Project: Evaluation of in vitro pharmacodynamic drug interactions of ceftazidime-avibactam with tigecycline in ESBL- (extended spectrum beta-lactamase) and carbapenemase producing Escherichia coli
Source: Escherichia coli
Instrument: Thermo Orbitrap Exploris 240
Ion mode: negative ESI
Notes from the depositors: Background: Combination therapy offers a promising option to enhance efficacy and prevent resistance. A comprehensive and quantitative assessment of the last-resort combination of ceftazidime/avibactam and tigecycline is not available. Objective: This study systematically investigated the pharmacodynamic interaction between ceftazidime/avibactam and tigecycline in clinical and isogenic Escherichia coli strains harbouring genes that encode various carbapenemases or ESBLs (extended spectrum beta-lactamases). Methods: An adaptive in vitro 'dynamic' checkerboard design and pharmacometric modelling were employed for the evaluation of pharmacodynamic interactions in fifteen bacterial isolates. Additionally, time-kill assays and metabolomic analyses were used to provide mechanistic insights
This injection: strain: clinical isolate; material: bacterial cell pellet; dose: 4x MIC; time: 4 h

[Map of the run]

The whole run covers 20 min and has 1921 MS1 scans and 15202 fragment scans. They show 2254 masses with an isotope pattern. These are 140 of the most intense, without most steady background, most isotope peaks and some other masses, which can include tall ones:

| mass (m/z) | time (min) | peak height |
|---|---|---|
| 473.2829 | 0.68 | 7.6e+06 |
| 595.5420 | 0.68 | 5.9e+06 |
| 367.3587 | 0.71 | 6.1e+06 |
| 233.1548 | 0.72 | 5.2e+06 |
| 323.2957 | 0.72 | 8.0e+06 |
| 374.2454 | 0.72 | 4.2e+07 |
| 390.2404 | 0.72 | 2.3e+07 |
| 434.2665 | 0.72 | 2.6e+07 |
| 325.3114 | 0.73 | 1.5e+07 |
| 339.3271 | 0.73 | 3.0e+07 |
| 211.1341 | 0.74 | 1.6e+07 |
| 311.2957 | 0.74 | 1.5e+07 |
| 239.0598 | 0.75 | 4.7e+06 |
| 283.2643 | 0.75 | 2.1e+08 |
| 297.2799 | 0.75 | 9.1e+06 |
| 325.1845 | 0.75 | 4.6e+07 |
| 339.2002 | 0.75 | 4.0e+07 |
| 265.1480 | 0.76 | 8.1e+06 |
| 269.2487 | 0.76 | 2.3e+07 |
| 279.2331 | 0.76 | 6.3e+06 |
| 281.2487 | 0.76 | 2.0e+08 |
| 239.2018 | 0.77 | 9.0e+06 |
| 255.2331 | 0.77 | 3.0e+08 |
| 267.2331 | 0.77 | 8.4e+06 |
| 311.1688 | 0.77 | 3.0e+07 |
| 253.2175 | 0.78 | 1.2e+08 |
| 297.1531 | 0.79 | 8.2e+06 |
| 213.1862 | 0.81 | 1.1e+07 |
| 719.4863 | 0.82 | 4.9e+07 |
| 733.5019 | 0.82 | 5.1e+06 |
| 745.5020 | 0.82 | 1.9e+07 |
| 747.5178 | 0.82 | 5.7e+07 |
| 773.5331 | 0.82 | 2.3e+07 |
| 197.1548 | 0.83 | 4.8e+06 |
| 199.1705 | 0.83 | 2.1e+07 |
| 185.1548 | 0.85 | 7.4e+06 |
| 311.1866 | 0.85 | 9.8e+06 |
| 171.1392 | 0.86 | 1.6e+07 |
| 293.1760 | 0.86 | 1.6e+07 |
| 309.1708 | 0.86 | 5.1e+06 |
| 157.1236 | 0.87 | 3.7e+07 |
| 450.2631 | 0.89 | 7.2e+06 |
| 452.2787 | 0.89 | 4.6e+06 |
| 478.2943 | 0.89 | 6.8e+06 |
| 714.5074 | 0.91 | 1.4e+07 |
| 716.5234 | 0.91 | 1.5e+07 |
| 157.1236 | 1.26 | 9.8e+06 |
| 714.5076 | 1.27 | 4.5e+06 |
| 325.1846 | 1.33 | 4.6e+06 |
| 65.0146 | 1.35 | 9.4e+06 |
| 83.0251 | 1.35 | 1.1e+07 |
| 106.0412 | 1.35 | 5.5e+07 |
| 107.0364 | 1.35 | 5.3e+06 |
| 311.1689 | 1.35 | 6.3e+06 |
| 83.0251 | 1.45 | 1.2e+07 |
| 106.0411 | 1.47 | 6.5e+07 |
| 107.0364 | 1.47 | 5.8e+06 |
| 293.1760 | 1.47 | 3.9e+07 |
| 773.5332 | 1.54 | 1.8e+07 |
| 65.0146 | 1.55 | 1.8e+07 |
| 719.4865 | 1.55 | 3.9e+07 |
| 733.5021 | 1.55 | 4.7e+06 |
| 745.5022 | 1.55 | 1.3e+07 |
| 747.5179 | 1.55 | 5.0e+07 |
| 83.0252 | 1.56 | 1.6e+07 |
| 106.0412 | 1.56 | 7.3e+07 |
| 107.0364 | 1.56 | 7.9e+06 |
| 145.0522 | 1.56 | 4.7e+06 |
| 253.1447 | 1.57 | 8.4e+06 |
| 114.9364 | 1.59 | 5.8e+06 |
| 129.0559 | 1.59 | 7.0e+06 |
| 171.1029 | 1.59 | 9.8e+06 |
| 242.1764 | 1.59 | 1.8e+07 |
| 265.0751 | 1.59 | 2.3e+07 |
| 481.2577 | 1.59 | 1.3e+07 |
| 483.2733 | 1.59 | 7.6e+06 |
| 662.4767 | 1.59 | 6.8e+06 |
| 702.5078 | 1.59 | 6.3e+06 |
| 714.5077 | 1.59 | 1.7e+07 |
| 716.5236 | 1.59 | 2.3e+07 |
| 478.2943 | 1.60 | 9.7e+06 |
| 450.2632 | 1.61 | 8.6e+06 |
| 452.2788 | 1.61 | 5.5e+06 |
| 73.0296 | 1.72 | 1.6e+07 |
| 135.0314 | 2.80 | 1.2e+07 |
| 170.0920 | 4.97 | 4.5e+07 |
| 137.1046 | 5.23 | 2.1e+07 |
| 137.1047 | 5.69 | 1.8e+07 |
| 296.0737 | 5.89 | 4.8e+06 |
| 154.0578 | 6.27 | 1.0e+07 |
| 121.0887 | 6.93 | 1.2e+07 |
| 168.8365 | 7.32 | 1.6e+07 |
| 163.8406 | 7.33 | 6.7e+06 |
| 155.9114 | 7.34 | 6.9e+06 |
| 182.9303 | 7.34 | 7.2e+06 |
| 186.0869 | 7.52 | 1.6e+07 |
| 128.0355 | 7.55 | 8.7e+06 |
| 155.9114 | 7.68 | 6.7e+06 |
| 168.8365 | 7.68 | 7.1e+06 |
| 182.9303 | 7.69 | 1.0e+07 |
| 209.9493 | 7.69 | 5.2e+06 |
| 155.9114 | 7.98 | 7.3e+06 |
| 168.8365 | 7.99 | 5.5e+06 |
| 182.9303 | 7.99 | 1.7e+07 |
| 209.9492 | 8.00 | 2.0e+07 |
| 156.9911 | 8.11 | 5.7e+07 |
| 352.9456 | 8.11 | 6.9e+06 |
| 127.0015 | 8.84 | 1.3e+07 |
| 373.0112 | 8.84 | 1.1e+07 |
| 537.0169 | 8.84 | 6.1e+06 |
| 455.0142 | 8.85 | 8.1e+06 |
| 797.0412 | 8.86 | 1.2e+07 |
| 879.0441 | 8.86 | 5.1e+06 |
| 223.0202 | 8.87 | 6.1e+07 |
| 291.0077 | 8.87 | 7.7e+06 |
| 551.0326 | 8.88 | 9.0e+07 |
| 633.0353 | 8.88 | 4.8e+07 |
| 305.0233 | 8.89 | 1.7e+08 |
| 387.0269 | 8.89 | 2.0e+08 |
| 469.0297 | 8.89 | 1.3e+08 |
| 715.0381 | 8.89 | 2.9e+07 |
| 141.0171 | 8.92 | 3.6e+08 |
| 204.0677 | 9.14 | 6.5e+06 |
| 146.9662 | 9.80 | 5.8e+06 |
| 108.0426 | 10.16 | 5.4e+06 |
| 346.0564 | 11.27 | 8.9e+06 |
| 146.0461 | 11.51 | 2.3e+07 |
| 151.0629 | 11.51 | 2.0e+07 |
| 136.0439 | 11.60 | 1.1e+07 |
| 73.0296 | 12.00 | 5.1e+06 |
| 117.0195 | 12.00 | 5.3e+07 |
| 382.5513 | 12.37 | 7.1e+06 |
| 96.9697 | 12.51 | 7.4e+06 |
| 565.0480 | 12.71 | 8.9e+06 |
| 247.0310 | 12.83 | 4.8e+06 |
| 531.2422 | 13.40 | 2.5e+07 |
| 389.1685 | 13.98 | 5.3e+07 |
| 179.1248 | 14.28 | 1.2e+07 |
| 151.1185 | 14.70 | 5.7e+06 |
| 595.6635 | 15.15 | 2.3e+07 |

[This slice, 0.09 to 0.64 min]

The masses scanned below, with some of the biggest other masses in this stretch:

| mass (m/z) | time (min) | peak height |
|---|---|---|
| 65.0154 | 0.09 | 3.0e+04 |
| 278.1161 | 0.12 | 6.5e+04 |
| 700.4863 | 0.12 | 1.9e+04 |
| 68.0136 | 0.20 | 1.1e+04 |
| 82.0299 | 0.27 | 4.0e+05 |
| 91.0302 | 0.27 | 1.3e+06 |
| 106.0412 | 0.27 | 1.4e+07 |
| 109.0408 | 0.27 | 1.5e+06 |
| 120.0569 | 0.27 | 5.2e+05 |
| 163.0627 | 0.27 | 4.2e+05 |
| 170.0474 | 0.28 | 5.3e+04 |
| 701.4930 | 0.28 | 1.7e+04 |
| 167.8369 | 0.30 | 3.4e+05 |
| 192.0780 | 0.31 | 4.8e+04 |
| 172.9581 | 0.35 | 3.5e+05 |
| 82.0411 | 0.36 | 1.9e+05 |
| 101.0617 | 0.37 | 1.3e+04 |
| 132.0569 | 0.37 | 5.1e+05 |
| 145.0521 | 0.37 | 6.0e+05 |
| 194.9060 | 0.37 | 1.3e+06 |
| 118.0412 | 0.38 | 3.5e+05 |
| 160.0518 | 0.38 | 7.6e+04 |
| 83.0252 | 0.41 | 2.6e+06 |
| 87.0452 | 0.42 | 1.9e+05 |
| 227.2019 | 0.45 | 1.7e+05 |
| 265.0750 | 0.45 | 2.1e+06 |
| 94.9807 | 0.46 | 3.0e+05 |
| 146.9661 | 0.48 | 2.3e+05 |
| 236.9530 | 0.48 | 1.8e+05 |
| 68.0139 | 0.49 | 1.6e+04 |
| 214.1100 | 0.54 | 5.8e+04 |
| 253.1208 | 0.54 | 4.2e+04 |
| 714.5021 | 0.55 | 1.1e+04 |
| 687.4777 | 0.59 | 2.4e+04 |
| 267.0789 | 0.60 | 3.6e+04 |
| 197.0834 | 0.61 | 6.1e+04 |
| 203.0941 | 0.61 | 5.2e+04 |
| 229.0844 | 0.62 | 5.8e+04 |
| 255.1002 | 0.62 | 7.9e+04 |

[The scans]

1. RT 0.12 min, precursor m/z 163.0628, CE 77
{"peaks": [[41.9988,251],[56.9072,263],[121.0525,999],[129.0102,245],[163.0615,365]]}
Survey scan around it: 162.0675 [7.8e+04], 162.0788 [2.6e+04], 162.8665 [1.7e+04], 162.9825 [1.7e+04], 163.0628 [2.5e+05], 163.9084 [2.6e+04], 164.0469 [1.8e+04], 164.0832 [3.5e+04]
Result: Ion C7H7N4O-, likely [M-H]- of C7H8N4O; structure open.
Peak assignments:
  41.9988 CNO- (C6H7N3 lost)
  121.0525 C5H5N4- (C2H2O lost)
  163.0615 C7H7N4O- (precursor)

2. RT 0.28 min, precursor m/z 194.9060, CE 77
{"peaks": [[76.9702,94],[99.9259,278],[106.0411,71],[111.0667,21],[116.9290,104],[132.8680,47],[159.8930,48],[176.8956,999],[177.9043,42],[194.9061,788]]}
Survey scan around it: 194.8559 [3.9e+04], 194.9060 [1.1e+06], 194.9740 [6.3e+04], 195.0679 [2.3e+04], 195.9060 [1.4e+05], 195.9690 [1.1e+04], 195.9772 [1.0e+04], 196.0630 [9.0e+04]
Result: Likely inorganic or metal-containing ion.

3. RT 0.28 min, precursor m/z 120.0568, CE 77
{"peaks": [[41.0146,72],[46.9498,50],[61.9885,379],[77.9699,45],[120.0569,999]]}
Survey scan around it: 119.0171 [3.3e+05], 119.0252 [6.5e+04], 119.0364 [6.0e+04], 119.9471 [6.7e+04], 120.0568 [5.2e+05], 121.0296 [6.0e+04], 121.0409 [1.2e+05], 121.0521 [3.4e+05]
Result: Composition C6H6N3-; not identified further. This scan alone may not settle the call.

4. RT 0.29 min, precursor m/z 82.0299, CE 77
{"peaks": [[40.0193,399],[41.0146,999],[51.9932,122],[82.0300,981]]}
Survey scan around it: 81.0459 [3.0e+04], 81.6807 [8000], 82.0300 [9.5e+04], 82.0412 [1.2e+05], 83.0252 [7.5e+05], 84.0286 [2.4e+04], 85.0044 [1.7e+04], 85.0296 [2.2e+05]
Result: Best ion formula, uncertain: C4H4NO-. The spectrum may be mixed.

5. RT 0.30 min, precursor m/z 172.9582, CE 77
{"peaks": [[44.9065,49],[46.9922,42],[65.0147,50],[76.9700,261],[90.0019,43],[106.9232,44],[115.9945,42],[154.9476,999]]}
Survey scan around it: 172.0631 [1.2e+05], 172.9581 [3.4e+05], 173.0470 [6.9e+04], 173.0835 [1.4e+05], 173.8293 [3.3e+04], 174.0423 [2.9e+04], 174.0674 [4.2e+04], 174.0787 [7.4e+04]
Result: Composition C2H5O5S2-; not identified further. This scan alone may not settle the call.
Peak assignments:
  76.9700 CHO2S- (CH4O3S lost)
  154.9476 C2H3O4S2- (H2O lost)

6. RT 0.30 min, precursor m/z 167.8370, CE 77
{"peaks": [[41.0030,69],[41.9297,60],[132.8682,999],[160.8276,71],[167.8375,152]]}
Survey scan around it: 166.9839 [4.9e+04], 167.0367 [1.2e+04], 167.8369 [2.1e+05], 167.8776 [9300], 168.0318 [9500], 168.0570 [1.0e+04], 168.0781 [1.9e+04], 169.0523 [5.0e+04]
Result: Likely inorganic or metal-containing ion.

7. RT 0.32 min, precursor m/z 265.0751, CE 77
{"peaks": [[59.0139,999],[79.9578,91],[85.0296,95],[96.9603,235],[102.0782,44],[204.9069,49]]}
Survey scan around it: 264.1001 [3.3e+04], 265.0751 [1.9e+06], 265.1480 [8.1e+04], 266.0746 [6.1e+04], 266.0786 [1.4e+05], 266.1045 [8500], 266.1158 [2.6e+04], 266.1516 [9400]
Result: Best ion formula, uncertain: C10H17O6S-. This scan alone may not settle the call.
Peak assignments:
  59.0139 C2H3O2-
  85.0296 C4H5O2- (C6H12O4S lost)
  96.9603 HO4S- (C10H16O2 lost)

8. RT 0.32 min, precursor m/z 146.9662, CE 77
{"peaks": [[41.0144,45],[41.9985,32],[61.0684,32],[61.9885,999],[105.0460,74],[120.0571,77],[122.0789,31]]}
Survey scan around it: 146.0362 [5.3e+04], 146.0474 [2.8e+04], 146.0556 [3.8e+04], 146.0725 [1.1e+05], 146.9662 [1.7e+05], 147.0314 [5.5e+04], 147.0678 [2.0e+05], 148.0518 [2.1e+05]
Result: No confident match or formula. The spectrum may be mixed.

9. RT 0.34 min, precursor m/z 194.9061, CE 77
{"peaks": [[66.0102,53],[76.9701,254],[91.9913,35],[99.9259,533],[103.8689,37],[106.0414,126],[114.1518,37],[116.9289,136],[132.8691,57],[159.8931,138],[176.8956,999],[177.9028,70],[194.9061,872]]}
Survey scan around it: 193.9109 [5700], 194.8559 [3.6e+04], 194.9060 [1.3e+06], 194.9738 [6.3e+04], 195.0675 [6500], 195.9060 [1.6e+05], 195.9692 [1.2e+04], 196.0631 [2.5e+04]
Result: Likely inorganic or metal-containing ion.

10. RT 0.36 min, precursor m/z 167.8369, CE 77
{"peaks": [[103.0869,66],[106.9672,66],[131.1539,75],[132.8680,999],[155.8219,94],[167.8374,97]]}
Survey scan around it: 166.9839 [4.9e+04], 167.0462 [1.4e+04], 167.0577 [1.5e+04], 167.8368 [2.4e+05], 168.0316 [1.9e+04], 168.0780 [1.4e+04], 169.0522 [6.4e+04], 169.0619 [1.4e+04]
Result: Likely inorganic or metal-containing ion.

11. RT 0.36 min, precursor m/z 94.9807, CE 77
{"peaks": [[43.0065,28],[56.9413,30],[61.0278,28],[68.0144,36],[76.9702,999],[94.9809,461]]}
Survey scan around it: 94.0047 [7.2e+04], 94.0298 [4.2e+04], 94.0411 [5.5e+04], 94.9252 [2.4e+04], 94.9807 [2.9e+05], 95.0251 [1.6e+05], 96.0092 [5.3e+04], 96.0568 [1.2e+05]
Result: Ion CH3O3S-, likely [M-H]- of CH4O3S; structure open. This scan alone may not settle the call.
Chance of each structure for CH4O3S [M-H]-:
  0.29 Methanesulfonic acid, CS(=O)(=O)O
  0.05 C=S(=O)(O)O
  0.03 hydroxymethanesulfinic acid, O=S(O)CO
  0.63 other
Peak assignments:
  76.9702 CHO2S- (H2O lost)
  94.9809 CH3O3S- (precursor)

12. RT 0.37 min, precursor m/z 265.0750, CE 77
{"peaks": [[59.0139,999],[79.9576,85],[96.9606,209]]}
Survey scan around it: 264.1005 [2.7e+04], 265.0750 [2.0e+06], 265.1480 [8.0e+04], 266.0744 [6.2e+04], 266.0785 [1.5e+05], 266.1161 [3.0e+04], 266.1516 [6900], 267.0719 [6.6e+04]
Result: Ion C10H17O6S-, likely [M-H]- of C10H18O6S; structure open. This scan alone may not settle the call.
Peak assignments:
  59.0139 C2H3O2-
  96.9606 HO4S- (C10H16O2 lost)

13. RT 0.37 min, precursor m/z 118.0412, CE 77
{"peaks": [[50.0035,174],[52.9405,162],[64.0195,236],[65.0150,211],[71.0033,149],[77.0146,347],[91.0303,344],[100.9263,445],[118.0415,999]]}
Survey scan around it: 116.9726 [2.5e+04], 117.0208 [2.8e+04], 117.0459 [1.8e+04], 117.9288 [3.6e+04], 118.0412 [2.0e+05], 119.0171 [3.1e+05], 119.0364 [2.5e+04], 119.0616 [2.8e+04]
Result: Ion C6H4N3-, likely [M-H]- of C6H5N3; structure open.
Chance of each structure for C6H5N3 [M-H]-:
  0.07 5H-pyrrolo[2,3-b]pyrazine, c1cnc2[nH]ccc2n1
  0.05 propane-1,1,3-tricarbonitrile, N#CCCC(C#N)C#N
  0.03 Pyrazolopyrimidine, c1cnc2ccnn2c1
  0.85 other
Peak assignments:
  50.0035 C3N- (C3H4N2 lost)
  64.0195 C4H2N- (C2H2N2 lost)
  65.0150 C3HN2- (C3H3N lost)
  77.0146 C4HN2- (C2H3N lost)
  91.0303 C5H3N2- (HCN lost)
  118.0415 C6H4N3- (precursor)

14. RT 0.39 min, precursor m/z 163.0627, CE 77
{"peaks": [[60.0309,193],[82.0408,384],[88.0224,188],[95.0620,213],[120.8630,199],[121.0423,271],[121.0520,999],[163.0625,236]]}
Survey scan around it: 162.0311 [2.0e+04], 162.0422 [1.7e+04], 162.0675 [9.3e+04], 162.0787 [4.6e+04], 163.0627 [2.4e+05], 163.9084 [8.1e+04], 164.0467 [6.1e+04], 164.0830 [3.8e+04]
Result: Ion C7H7N4O-, likely [M-H]- of C7H8N4O; structure open.
Chance of each structure for C7H8N4O [M-H]-:
  0.05 2,5-dimethyl-1H-[1,2,4]triazolo[1,5-a]pyrimidin-7-one, Cc1cc(=O)n2[nH]c(C)nc2n1
  0.04 N-(4-cyano-1-methylpyrazol-5-yl)acetamide, CC(=O)Nc1c(C#N)cnn1C
  0.03 CC(=O)Nc1cc(C)nn1C#N (in silico)
  0.88 other
Peak assignments:
  82.0408 C3H4N3- (C4H3NO lost)
  95.0620 C5H7N2- (C2N2O lost)
  121.0520 C5H5N4- (C2H2O lost)
  163.0625 C7H7N4O- (precursor)

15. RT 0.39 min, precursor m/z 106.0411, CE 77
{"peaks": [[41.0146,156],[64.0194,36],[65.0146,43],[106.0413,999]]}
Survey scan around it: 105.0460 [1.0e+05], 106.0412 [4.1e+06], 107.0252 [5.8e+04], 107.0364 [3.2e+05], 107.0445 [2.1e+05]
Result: Composition C5H4N3-; not identified further.
Peak assignments:
  64.0194 C4H2N- (CH2N2 lost)
  65.0146 C3HN2- (C2H3N lost)
  106.0413 C5H4N3- (precursor)

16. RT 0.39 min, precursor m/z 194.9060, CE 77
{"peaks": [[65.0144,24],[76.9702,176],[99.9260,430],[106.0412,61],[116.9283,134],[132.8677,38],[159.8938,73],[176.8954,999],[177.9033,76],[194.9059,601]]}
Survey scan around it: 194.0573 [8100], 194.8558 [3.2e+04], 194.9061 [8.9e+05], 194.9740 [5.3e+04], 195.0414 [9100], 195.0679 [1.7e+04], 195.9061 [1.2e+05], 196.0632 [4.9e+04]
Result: Likely inorganic or metal-containing ion.

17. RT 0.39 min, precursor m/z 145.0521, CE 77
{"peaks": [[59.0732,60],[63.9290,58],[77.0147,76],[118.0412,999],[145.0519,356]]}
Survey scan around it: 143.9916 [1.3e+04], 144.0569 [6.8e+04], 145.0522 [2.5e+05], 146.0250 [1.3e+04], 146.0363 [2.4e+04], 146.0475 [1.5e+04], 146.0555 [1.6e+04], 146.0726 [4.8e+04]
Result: Ion C7H5N4-, likely [M-H]- of C7H6N4; structure open.
Peak assignments:
  77.0147 C4HN2- (C3H4N2 lost)
  118.0412 C6H4N3- (HCN lost)
  145.0519 C7H5N4- (precursor)

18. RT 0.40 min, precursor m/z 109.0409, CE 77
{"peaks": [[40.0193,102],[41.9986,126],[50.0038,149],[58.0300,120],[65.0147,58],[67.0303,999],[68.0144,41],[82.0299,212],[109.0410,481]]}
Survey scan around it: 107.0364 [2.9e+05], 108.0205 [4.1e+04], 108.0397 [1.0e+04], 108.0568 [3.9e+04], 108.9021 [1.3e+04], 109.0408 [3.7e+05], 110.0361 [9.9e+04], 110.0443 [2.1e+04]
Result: Ion C5H5N2O-, likely [M-H]- of C5H6N2O; structure open.
Chance of each structure for C5H6N2O [M-H]-:
  0.31 N-[(Z)-2-cyanoethenyl]acetamide, CC(=O)NC=CC#N
  0.08 N-(1-cyanoethenyl)acetamide, C=C(C#N)NC(C)=O
  0.61 other
Peak assignments:
  40.0193 C2H2N- (C3H3NO lost)
  41.9986 CNO- (C4H5N lost)
  50.0038 C3N- (C2H5NO lost)
  65.0147 C3HN2- (C2H4O lost)
  67.0303 C3H3N2- (C2H2O lost)
  68.0144 C3H2NO- (C2H3N lost)
  82.0299 C4H4NO- (HCN lost)
  109.0410 C5H5N2O- (precursor)

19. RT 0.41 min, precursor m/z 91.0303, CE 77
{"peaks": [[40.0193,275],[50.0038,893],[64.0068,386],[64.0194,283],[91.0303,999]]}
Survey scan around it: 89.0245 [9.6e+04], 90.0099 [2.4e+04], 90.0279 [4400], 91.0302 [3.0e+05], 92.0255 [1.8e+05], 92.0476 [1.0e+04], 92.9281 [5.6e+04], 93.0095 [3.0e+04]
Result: Composition C5H3N2-; not identified further.
Peak assignments:
  50.0038 C3N- (C2H3N lost)
  64.0068 C3N2-•
  64.0194 C4H2N- (HCN lost)
  91.0303 C5H3N2- (precursor)

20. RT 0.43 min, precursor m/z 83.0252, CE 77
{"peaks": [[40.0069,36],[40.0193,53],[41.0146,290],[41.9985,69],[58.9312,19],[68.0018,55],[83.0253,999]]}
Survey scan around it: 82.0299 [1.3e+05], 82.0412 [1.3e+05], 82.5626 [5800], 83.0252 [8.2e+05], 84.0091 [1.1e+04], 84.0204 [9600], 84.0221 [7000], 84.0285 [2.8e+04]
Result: Ion C3H3N2O-, likely [M-H]- of C3H4N2O; structure open.
Chance of each structure for C3H4N2O [M-H]-:
  0.25 N-cyanoacetamide, CC(=O)NC#N
  0.75 other
Peak assignments:
  40.0193 C2H2N- (HNCO lost)
  41.9985 CNO- (C2H3N lost)
  68.0018 C2N2O-•
  83.0253 C3H3N2O- (precursor)

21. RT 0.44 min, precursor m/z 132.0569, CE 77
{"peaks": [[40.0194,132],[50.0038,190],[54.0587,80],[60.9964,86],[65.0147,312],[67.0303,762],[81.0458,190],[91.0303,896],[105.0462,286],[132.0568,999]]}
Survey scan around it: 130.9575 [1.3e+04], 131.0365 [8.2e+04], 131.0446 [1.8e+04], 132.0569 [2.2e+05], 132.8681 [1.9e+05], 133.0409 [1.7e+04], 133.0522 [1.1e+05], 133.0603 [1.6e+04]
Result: Composition C7H6N3-; not identified further.
Peak assignments:
  40.0194 C2H2N- (C5H4N2 lost)
  50.0038 C3N- (C4H6N2 lost)
  65.0147 C3HN2- (C4H5N lost)
  67.0303 C3H3N2- (C4H3N lost)
  91.0303 C5H3N2- (C2H3N lost)
  105.0462 C6H5N2- (HCN lost)
  132.0568 C7H6N3- (precursor)

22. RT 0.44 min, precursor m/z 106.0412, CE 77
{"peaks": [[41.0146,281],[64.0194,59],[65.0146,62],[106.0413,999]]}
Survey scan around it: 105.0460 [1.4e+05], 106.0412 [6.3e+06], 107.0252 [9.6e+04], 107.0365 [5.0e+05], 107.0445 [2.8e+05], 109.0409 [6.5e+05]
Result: Composition C5H4N3-; not identified further.
Peak assignments:
  64.0194 C4H2N- (CH2N2 lost)
  65.0146 C3HN2- (C2H3N lost)
  106.0413 C5H4N3- (precursor)

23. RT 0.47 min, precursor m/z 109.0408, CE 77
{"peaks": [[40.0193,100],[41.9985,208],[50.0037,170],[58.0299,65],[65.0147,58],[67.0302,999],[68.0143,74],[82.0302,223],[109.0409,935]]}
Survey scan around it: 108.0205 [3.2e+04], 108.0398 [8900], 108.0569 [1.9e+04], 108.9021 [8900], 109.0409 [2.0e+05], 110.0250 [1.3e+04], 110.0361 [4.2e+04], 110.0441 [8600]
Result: Ion C5H5N2O-, likely [M-H]- of C5H6N2O; structure open.
Chance of each structure for C5H6N2O [M-H]-:
  0.31 N-[(Z)-2-cyanoethenyl]acetamide, CC(=O)NC=CC#N
  0.08 N-(1-cyanoethenyl)acetamide, C=C(C#N)NC(C)=O
  0.61 other
Peak assignments:
  40.0193 C2H2N- (C3H3NO lost)
  41.9985 CNO- (C4H5N lost)
  50.0037 C3N- (C2H5NO lost)
  65.0147 C3HN2- (C2H4O lost)
  67.0302 C3H3N2- (C2H2O lost)
  68.0143 C3H2NO- (C2H3N lost)
  82.0302 C4H4NO- (HCN lost)
  109.0409 C5H5N2O- (precursor)

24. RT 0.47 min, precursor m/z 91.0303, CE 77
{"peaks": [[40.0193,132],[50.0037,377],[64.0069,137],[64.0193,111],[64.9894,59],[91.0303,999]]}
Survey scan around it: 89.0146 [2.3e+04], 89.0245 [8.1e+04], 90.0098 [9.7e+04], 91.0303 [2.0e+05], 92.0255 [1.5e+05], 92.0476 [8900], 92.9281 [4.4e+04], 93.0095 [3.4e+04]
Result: Composition C5H3N2-; not identified further.
Peak assignments:
  50.0037 C3N- (C2H3N lost)
  64.0069 C3N2-•
  64.0193 C4H2N- (HCN lost)
  91.0303 C5H3N2- (precursor)

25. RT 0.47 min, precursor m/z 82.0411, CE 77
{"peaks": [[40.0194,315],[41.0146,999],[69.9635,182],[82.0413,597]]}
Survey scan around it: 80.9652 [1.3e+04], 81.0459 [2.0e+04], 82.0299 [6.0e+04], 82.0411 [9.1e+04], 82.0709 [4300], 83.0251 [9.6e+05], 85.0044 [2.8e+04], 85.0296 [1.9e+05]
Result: Composition C3H4N3-; not identified further.
Peak assignments:
  40.0194 C2H2N- (CH2N2 lost)
  82.0413 C3H4N3- (precursor)

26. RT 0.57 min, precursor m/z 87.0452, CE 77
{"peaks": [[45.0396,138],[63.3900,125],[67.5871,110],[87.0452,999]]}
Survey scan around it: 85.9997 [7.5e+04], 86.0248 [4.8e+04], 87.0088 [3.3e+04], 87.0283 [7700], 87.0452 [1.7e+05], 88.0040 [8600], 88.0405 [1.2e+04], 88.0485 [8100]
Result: Best ion formula, uncertain: C4H7O2-. This scan alone may not settle the call.

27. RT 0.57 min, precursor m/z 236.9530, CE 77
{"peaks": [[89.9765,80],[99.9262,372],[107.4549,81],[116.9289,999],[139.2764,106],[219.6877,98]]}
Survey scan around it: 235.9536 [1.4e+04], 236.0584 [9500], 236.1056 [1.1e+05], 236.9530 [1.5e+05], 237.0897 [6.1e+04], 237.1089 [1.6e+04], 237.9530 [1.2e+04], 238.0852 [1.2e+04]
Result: Likely inorganic or metal-containing ion. This scan alone may not settle the call.

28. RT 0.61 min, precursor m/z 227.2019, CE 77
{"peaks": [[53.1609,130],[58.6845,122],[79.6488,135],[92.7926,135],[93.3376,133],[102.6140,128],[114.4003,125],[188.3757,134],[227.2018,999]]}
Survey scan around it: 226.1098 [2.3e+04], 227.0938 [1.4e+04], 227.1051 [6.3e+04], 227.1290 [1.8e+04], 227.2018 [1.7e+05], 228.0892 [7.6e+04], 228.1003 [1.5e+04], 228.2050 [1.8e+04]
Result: Best ion formula, uncertain: C14H27O2-. This scan alone may not settle the call. Much of the strong signal is not assigned to this ion.

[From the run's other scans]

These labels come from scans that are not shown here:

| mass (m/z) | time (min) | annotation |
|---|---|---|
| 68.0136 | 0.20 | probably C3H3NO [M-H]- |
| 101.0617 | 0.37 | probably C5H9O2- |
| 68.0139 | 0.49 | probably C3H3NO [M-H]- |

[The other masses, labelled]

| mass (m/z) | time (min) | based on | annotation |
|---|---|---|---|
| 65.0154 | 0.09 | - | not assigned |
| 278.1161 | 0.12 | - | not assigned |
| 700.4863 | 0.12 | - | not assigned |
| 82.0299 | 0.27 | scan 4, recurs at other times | tentatively C4H4NO- (the spectrum may be mixed) (perhaps background, or a peak's tail) |
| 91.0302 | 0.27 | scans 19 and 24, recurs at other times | C5H3N2- (perhaps background, or a peak's tail) |
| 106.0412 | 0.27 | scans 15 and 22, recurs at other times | C5H4N3- (perhaps background, or a peak's tail) |
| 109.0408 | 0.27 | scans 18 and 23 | probably C5H6N2O [M-H]- |
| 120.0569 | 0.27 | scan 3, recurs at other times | probably C6H6N3- (perhaps background, or a peak's tail) |
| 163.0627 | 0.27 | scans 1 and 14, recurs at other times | probably C7H8N4O [M-H]- (perhaps background, or a peak's tail) |
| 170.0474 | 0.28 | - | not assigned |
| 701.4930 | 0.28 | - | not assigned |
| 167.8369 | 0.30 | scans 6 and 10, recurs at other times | probably an inorganic or metal-containing ion (perhaps background, or a peak's tail) |
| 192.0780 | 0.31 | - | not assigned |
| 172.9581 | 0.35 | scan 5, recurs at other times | probably C2H5O5S2- (perhaps background, or a peak's tail) |
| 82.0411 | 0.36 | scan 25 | C3H4N3- |
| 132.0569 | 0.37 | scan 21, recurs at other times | C7H6N3- (perhaps background, or a peak's tail) |
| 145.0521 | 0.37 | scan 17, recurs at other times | probably C7H6N4 [M-H]- (perhaps background, or a peak's tail) |
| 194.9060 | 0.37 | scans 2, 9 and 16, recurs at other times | probably an inorganic or metal-containing ion (perhaps background, or a peak's tail) |
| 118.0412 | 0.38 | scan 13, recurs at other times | probably C6H5N3 [M-H]- (perhaps background, or a peak's tail) |
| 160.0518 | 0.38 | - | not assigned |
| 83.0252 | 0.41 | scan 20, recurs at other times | probably C3H4N2O [M-H]- (perhaps background, or a peak's tail) |
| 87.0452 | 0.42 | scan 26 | tentatively C4H7O2- |
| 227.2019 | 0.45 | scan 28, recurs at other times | tentatively C14H27O2- (the spectrum may be mixed) (perhaps background, or a peak's tail) |
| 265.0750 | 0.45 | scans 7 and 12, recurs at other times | probably C10H18O6S [M-H]- (perhaps background, or a peak's tail) |
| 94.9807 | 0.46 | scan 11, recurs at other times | probably CH4O3S [M-H]- (perhaps background, or a peak's tail) |
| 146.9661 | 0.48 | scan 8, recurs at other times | not assigned (perhaps background, or a peak's tail) |
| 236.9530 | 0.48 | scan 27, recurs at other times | probably an inorganic or metal-containing ion (perhaps background, or a peak's tail) |
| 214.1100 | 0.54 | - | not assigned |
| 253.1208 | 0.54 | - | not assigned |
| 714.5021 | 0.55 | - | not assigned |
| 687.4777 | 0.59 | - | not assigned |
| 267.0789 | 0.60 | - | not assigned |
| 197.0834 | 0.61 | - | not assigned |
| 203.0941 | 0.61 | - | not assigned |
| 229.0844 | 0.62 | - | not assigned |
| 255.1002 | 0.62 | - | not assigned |